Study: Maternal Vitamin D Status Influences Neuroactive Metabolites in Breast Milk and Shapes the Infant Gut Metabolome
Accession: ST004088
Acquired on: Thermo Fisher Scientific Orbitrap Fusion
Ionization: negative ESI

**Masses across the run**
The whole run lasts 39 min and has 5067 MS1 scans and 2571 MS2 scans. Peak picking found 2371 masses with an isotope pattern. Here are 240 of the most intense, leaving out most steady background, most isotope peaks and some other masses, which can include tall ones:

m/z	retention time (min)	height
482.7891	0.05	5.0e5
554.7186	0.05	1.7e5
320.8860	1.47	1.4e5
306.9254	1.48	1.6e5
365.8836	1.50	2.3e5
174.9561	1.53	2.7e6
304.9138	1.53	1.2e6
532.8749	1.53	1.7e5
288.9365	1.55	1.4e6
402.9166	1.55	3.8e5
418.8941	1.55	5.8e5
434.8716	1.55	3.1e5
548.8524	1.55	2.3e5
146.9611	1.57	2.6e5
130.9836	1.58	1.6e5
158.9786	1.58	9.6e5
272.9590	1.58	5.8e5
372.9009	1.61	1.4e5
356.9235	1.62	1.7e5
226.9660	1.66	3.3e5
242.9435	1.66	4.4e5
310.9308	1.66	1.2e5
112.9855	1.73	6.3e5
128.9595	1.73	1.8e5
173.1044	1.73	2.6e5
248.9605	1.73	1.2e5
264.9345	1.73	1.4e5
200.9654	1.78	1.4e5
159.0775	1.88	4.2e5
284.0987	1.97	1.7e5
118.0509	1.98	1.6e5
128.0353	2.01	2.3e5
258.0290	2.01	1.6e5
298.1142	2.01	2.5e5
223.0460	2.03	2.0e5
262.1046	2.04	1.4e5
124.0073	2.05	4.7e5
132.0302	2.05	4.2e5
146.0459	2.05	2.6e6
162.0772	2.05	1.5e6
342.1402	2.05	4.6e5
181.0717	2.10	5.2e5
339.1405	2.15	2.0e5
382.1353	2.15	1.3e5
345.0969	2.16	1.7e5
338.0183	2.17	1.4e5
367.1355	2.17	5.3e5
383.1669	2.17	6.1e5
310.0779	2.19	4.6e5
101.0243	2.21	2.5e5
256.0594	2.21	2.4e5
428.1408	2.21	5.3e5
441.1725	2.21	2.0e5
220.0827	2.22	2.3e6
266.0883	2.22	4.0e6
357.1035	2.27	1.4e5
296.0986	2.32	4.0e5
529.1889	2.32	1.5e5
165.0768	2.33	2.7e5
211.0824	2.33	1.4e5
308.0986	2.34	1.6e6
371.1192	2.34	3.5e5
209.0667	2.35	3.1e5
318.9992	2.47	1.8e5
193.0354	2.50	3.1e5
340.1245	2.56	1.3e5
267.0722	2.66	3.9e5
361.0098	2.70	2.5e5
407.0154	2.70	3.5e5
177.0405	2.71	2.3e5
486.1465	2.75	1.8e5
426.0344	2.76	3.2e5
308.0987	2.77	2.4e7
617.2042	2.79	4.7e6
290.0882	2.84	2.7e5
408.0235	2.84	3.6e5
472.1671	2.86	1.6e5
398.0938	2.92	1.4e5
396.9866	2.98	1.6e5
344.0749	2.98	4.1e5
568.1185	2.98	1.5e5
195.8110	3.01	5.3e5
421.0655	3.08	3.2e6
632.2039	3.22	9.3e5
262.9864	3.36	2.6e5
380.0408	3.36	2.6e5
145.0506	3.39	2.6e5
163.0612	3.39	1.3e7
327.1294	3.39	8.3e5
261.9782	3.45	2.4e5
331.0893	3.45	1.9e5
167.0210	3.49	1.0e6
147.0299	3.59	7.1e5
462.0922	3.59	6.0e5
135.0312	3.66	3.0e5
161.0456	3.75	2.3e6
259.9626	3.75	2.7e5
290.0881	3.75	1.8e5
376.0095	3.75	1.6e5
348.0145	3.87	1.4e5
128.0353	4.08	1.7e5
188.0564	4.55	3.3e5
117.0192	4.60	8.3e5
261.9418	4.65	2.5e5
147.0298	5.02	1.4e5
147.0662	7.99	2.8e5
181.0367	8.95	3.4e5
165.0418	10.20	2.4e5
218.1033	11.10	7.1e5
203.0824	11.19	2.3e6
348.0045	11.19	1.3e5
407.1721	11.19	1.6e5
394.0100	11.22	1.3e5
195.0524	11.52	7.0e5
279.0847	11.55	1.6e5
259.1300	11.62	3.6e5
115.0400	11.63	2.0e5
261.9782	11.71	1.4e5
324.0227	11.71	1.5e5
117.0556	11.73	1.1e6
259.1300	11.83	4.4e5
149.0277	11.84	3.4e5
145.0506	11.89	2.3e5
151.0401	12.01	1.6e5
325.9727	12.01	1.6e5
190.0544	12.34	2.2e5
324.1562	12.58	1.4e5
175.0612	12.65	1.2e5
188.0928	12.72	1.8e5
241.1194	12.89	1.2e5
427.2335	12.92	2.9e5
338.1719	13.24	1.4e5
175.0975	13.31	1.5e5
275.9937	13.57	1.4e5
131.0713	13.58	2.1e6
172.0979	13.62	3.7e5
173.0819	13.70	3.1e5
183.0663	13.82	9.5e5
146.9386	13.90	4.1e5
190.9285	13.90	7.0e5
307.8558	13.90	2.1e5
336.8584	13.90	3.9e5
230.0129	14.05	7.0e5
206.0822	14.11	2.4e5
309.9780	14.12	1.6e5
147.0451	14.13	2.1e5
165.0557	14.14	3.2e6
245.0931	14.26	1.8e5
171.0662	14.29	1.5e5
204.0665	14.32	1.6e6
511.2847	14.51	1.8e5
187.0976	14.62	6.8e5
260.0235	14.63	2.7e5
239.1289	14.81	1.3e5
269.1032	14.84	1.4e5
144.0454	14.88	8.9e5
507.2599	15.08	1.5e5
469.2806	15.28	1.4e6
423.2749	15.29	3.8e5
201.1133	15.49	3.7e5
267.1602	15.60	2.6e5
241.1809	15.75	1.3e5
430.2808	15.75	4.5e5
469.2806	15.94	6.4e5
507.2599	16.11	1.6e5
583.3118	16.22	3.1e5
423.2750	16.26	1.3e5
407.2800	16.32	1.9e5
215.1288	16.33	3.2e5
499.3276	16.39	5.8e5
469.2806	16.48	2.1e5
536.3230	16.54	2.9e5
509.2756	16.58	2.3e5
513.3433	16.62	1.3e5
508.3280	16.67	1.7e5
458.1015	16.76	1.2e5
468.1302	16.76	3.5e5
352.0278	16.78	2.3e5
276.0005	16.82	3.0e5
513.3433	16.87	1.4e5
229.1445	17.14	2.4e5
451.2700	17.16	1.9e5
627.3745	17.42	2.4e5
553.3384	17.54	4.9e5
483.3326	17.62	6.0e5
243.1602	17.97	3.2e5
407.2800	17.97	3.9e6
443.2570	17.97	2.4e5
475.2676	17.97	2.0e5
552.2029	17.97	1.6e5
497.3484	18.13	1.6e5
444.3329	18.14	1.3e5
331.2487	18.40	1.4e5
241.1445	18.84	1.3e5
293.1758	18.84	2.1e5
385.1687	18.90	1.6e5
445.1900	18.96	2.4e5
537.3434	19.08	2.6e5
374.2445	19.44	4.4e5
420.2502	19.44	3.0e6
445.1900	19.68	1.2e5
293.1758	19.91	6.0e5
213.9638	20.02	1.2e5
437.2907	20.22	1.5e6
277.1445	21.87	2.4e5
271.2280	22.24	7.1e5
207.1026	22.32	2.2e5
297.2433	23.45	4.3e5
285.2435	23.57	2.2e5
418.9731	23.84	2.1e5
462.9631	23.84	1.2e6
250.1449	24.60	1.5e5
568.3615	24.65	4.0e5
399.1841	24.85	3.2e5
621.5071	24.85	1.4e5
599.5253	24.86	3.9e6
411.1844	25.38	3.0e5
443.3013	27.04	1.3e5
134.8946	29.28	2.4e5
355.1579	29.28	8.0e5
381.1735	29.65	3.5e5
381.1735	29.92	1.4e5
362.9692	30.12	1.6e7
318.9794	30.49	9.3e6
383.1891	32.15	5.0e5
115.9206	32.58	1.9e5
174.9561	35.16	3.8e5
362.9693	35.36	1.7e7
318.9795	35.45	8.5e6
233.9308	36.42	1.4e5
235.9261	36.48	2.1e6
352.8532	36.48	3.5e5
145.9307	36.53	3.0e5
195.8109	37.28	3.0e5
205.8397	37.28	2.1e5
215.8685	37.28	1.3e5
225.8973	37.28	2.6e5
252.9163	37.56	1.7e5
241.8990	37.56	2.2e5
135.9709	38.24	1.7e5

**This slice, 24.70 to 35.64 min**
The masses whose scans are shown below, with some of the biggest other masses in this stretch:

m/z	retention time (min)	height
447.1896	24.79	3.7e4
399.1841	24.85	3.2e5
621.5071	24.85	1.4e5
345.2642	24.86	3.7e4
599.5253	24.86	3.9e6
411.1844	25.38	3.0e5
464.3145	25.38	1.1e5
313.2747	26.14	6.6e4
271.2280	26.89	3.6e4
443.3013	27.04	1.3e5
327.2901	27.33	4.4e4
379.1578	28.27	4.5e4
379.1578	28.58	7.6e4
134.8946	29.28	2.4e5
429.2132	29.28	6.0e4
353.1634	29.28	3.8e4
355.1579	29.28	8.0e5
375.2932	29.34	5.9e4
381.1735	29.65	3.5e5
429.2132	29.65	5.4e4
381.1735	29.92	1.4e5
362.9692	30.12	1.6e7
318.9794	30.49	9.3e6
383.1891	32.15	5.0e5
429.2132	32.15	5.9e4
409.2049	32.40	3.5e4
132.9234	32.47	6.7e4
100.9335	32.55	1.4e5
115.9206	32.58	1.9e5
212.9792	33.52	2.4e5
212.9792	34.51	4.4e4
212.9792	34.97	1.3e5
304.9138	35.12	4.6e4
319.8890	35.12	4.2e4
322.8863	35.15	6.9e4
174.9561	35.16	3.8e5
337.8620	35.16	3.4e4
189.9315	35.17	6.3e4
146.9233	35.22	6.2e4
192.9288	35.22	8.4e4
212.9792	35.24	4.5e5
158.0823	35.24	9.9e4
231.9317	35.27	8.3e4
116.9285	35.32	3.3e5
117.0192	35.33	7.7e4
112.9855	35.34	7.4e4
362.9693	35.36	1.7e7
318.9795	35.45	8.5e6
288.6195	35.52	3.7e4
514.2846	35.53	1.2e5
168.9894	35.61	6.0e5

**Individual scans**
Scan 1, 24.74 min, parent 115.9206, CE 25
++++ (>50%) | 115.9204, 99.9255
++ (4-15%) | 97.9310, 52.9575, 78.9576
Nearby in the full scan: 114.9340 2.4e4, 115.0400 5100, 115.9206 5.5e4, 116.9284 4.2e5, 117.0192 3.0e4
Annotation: Likely inorganic or metal-containing ion. Confidence 0.65.

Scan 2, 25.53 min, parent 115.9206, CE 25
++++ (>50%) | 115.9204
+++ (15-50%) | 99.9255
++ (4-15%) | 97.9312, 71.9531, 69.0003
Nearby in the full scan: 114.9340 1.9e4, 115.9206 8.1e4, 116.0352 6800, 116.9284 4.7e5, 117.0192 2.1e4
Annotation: Likely inorganic or metal-containing ion. Confidence 0.65.

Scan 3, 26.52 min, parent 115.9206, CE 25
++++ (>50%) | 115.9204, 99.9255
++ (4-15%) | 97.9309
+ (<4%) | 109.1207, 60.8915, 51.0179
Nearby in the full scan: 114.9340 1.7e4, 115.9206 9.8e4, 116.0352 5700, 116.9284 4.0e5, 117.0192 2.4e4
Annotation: Likely inorganic or metal-containing ion. Confidence 0.65.

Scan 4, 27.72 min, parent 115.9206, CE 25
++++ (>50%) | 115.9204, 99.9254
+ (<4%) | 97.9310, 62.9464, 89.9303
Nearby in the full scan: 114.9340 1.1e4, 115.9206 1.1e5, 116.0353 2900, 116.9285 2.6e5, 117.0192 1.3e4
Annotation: Likely inorganic or metal-containing ion. Confidence 0.65.

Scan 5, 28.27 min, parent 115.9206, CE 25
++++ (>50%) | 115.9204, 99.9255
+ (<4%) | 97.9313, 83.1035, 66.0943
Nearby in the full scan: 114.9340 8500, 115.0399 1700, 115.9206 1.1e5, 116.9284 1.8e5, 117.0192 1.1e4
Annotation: Likely inorganic or metal-containing ion. Confidence 0.65.

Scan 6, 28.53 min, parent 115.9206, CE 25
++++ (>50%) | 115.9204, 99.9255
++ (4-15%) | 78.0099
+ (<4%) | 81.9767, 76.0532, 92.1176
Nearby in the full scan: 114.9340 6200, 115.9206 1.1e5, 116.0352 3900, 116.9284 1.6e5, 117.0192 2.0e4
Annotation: Likely inorganic or metal-containing ion. Confidence 0.65.

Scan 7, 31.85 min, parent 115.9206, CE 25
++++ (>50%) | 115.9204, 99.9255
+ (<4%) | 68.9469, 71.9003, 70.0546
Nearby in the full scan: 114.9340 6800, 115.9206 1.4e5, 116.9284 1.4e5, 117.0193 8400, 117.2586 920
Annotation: Likely inorganic or metal-containing ion. Confidence 0.65.

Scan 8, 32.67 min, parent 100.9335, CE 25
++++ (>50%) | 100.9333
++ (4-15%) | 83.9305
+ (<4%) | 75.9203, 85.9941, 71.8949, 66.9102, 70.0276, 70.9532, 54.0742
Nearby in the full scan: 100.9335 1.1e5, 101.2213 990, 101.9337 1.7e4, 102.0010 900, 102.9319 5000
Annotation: Likely inorganic or metal-containing ion. Confidence 0.65.

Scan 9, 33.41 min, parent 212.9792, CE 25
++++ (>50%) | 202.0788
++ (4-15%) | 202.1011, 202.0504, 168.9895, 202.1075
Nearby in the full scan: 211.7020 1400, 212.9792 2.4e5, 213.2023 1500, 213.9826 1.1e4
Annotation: Composition C4F7O2-; not identified further. Much of the strong signal is not assigned to this ion.

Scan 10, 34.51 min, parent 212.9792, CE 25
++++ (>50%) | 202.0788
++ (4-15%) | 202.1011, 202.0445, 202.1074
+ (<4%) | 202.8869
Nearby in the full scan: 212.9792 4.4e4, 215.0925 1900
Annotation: Composition C4F7O2-; not identified further. Much of the strong signal is not assigned to this ion.

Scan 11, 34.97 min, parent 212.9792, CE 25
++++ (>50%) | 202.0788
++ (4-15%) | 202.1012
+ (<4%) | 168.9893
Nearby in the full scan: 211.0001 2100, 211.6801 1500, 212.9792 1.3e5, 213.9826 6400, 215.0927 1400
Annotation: Composition C4F7O2-; not identified further. Much of the strong signal is not assigned to this ion.

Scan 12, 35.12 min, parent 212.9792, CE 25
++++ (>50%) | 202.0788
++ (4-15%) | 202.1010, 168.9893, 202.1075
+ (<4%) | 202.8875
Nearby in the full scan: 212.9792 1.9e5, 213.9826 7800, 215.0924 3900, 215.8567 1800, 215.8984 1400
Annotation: Composition C4F7O2-; not identified further. Much of the strong signal is not assigned to this ion.

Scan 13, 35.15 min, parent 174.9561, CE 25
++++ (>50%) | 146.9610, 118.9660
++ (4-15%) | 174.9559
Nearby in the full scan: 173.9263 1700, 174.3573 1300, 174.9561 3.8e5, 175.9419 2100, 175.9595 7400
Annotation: Likely inorganic or metal-containing ion. Confidence 0.65.

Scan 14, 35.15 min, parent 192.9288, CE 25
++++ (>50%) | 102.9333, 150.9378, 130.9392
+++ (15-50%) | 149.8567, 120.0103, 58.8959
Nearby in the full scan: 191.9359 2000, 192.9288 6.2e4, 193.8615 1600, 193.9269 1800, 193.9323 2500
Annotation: Likely inorganic or metal-containing ion. Confidence 0.65.

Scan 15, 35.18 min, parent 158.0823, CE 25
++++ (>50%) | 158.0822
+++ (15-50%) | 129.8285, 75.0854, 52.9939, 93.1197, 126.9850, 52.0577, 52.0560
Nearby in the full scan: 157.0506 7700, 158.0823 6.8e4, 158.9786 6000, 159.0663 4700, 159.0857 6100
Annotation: Ion formula probably C7H12NO3-. This scan alone may not settle the call. Much of the strong signal is not assigned to this ion.

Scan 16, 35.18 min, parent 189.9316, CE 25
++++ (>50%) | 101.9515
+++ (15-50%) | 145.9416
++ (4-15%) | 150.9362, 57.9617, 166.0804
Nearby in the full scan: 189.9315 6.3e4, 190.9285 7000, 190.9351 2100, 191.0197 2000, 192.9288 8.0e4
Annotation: Likely inorganic or metal-containing ion. Confidence 0.80.

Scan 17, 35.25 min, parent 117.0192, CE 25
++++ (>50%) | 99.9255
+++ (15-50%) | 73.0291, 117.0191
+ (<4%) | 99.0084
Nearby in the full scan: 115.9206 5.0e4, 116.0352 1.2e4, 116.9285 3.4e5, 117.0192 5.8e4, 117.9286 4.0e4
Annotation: Ion C4H5O4-, likely [M-H]- of C4H6O4; structure open. The spectrum may be mixed.

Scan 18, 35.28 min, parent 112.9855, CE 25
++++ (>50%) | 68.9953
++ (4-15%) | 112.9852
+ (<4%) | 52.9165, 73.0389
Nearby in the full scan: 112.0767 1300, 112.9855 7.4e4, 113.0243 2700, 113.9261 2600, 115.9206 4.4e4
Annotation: Tentatively Trifluoroacetic acid, O=C(O)C(F)(F)F (C2HF3O2, [M-H]-). Confidence 0.51.
Possible structures for C2HF3O2 [M-H]- (probability): Trifluoroacetic acid, O=C(O)C(F)(F)F 0.51 | 2,2-difluoro-2-hydroxyacetyl fluoride, O=C(F)C(O)(F)F 0.09 | difluoromethyl carbonofluoridate, O=C(F)OC(F)F 0.04 | none of these 0.36
Peak assignments: m/z 112.9852 precursor | m/z 68.9953 CF3- (loss of CO2)

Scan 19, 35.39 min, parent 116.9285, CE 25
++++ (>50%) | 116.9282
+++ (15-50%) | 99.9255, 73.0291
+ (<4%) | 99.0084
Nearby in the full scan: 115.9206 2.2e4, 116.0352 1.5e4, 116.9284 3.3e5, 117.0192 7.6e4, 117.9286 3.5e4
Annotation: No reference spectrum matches. No confident formula.

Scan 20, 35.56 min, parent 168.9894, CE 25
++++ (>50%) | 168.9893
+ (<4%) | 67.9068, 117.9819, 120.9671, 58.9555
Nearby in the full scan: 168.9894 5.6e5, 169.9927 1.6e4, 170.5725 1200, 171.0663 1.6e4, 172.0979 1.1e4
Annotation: Likely inorganic or metal-containing ion. Confidence 0.65.

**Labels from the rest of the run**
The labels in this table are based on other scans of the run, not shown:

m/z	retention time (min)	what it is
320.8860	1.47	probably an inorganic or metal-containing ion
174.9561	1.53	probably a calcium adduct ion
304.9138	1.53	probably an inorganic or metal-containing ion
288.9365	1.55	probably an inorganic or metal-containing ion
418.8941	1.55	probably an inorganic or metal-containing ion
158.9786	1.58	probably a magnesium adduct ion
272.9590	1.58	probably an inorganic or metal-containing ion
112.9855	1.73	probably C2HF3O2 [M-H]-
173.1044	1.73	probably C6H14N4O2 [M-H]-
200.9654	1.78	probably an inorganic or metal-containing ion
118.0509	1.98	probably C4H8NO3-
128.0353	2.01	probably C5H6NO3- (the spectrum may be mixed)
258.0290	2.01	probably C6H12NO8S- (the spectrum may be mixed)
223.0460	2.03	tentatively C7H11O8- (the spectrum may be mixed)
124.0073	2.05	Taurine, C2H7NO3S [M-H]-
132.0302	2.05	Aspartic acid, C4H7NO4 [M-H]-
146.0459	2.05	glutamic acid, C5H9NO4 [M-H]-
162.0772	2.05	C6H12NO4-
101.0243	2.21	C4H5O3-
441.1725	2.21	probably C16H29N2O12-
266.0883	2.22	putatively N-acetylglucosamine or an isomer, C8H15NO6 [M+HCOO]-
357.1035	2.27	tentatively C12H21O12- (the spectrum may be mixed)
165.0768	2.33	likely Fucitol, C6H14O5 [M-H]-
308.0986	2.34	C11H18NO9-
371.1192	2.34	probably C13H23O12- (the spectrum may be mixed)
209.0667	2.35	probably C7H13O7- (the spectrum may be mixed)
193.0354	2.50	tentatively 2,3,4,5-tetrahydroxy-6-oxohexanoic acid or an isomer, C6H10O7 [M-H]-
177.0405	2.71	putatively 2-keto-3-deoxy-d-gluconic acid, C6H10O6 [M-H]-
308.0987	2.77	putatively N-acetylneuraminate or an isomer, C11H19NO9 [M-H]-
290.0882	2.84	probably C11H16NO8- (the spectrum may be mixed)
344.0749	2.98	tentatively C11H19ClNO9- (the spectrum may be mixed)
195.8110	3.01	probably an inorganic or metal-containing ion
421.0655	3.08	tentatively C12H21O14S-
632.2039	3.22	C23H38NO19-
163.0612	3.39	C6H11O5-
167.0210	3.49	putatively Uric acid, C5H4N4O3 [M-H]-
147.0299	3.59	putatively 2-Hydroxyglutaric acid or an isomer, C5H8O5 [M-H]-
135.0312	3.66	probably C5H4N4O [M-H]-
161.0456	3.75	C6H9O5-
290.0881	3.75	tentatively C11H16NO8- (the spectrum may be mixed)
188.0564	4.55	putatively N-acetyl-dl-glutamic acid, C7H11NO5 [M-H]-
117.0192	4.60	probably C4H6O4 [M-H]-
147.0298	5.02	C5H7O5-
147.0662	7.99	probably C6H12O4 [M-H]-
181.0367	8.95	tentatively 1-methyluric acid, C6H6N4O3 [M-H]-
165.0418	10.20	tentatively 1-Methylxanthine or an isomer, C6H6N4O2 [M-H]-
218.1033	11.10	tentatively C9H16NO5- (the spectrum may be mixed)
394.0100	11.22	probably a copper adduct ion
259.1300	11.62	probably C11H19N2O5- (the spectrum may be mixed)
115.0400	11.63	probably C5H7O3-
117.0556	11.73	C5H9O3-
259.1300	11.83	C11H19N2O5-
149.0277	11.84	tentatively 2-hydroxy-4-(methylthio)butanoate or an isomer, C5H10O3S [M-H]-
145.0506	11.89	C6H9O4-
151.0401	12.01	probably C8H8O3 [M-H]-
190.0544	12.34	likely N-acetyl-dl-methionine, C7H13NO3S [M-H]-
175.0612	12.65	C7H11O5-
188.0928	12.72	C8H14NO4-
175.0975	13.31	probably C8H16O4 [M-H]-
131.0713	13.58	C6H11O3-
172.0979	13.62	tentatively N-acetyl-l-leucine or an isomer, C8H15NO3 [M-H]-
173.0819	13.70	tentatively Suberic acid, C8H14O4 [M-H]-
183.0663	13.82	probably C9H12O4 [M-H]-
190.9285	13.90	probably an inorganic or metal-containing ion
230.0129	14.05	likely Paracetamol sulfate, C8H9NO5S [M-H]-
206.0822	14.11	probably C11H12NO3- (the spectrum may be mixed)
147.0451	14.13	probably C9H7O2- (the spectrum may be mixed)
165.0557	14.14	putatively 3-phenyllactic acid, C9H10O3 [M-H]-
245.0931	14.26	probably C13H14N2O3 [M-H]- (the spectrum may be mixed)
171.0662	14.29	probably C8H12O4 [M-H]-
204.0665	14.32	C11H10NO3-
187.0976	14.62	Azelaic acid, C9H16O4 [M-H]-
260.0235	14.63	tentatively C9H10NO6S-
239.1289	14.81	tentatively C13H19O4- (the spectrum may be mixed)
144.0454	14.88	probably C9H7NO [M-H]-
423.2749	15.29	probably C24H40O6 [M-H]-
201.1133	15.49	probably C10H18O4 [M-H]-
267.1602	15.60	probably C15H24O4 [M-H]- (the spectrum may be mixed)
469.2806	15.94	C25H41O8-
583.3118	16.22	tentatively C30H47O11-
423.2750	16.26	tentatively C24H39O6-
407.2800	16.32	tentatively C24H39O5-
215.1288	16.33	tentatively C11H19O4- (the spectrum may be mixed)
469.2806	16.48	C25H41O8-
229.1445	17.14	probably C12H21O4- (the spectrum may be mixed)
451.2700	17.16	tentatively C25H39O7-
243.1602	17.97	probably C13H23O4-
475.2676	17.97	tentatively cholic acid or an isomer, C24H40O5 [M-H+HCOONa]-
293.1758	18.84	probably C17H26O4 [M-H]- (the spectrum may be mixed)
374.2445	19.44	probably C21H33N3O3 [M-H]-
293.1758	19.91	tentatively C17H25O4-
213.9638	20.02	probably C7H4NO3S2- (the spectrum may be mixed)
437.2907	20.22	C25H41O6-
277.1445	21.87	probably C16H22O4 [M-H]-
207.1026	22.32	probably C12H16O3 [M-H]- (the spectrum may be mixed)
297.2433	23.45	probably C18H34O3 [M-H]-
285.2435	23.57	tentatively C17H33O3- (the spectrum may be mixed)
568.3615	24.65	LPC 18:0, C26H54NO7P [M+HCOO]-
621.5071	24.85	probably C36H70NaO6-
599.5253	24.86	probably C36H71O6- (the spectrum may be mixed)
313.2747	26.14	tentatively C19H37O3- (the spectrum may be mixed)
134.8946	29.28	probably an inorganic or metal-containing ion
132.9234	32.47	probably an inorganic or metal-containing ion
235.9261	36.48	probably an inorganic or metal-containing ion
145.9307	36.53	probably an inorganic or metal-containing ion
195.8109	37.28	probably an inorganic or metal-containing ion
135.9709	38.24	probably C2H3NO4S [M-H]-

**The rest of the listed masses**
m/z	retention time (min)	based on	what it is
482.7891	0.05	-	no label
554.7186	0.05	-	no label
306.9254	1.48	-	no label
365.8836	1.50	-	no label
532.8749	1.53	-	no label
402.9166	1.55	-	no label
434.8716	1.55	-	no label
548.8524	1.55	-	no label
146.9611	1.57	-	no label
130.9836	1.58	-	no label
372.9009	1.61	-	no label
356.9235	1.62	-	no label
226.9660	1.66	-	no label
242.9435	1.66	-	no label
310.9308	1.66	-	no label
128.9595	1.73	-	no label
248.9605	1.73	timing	probably [2M+Na-2H]- of the molecule that gives 112.9855 (C2HF3O2)
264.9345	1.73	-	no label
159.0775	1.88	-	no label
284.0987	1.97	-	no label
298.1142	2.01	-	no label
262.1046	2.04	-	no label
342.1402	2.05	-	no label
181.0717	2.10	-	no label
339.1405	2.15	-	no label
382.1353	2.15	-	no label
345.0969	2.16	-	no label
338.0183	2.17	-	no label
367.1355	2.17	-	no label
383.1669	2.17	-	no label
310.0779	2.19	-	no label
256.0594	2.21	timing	probably [M+Cl]- of the molecule that gives 266.0883 (putatively N-acetylglucosamine or an isomer)
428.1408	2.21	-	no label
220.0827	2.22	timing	probably [M-H]- of the molecule that gives 266.0883 (putatively N-acetylglucosamine or an isomer)
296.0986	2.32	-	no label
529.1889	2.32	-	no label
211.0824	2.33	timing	probably [M+HCOO]- of the molecule that gives 165.0768 (likely Fucitol)
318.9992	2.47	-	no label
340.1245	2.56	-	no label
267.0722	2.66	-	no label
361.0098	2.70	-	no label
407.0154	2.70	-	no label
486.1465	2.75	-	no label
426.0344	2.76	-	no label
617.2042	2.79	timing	probably [2M-H]- of the molecule that gives 308.0987 (putatively N-acetylneuraminate or an isomer)
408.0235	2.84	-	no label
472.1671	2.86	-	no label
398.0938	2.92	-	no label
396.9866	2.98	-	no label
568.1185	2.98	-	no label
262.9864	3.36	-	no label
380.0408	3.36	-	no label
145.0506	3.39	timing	probably [M-H-H2O]- of the molecule that gives 163.0612 (C6H12O5)
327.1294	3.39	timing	probably [2M-H]- of the molecule that gives 163.0612 (C6H12O5)
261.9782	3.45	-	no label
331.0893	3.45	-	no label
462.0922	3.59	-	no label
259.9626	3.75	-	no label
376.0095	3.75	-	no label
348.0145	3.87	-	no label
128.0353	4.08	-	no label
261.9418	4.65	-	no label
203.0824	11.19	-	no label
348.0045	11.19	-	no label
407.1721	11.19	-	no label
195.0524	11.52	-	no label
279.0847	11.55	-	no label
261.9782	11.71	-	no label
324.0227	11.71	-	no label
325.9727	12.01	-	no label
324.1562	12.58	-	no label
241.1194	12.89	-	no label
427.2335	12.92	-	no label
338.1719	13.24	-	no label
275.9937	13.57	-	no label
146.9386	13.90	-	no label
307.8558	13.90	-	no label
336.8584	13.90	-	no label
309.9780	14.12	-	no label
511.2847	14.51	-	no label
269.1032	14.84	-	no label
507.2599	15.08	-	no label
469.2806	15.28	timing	probably [M+HCOO]- of the molecule that gives 423.2749 (C24H40O6)
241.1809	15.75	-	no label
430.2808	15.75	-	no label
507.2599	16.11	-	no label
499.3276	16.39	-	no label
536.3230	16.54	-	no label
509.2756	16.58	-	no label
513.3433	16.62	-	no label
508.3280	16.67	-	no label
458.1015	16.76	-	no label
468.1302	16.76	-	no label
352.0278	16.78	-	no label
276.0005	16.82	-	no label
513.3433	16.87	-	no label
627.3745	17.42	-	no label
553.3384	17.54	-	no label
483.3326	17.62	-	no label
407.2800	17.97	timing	probably [M-H]- of the molecule that gives 475.2676 (tentatively cholic acid or an isomer)
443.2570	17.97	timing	probably [M+Cl]- of the molecule that gives 475.2676 (tentatively cholic acid or an isomer)
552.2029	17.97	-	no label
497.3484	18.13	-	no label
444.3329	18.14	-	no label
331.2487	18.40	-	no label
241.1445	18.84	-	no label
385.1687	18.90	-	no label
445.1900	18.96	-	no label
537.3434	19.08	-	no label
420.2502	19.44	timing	probably [M+HCOO]- of the molecule that gives 374.2445 (C21H33N3O3)
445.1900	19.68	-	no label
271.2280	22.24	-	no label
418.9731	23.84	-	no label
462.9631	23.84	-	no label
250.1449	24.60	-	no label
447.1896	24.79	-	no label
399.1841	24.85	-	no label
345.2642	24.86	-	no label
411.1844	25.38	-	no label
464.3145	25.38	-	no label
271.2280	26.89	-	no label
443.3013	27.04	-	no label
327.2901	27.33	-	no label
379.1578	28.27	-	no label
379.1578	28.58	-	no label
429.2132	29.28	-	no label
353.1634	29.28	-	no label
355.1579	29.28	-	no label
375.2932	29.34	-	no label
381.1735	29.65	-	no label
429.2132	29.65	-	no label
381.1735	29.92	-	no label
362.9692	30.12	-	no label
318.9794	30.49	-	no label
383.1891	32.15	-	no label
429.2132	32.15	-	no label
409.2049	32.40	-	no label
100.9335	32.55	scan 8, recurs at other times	probably an inorganic or metal-containing ion (perhaps background, or a peak's tail)
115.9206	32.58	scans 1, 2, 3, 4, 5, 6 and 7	probably an inorganic or metal-containing ion
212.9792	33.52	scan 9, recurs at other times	probably C4F7O2- (the spectrum may be mixed) (perhaps background, or a peak's tail)
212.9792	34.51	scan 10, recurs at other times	probably C4F7O2- (the spectrum may be mixed) (perhaps background, or a peak's tail)
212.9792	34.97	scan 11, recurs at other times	probably C4F7O2- (the spectrum may be mixed) (perhaps background, or a peak's tail)
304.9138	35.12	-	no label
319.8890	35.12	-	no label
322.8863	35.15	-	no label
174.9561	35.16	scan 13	probably an inorganic or metal-containing ion
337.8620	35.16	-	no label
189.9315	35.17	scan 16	probably an inorganic or metal-containing ion
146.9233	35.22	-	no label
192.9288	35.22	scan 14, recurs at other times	probably an inorganic or metal-containing ion (perhaps background, or a peak's tail)
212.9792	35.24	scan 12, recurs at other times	probably C4F7O2- (the spectrum may be mixed) (perhaps background, or a peak's tail)
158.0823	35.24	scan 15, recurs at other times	tentatively C7H12NO3- (the spectrum may be mixed) (perhaps background, or a peak's tail)
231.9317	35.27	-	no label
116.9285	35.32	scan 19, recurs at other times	no label (perhaps background, or a peak's tail)
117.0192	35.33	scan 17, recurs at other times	probably C4H6O4 [M-H]- (the spectrum may be mixed) (perhaps background, or a peak's tail)
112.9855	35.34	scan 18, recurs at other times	tentatively Trifluoroacetic acid, C2HF3O2 [M-H]-, usually a lab contaminant (perhaps background, or a peak's tail)
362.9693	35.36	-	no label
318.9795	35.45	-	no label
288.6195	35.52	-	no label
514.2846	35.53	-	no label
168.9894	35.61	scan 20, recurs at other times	probably an inorganic or metal-containing ion (perhaps background, or a peak's tail)
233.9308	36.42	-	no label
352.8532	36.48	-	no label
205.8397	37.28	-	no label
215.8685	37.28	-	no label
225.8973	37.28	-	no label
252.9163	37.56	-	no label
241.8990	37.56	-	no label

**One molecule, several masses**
- At 1.73 min, 2 masses probably come from one molecule, C2HF3O2: 112.9855 [M-H]- and 248.9605 [2M+Na-2H]-.
- At 2.22 min, 3 masses probably come from one molecule, putatively N-acetylglucosamine or an isomer (C8H15NO6): 266.0883 [M+HCOO]-, 220.0827 [M-H]- and 256.0594 [M+Cl]-.
- At 2.33 min, 2 masses probably come from one molecule, likely Fucitol (C6H14O5): 165.0768 [M-H]- and 211.0824 [M+HCOO]-.
- At 2.77 min, 2 masses probably come from one molecule, putatively N-acetylneuraminate or an isomer (C11H19NO9): 308.0987 [M-H]- and 617.2042 [2M-H]-.
- At 3.39 min, 3 masses probably come from one molecule, C6H12O5: 163.0612 [M-H]-, 145.0506 [M-H-H2O]- and 327.1294 [2M-H]-.
- At 15.29 min, 2 masses probably come from one molecule, C24H40O6: 423.2749 [M-H]- and 469.2806 [M+HCOO]-.
- At 17.97 min, 3 masses probably come from one molecule, tentatively cholic acid or an isomer (C24H40O5): 475.2676 [M-H+HCOONa]-, 407.2800 [M-H]- and 443.2570 [M+Cl]-.
- At 19.44 min, 2 masses probably come from one molecule, C21H33N3O3: 374.2445 [M-H]- and 420.2502 [M+HCOO]-.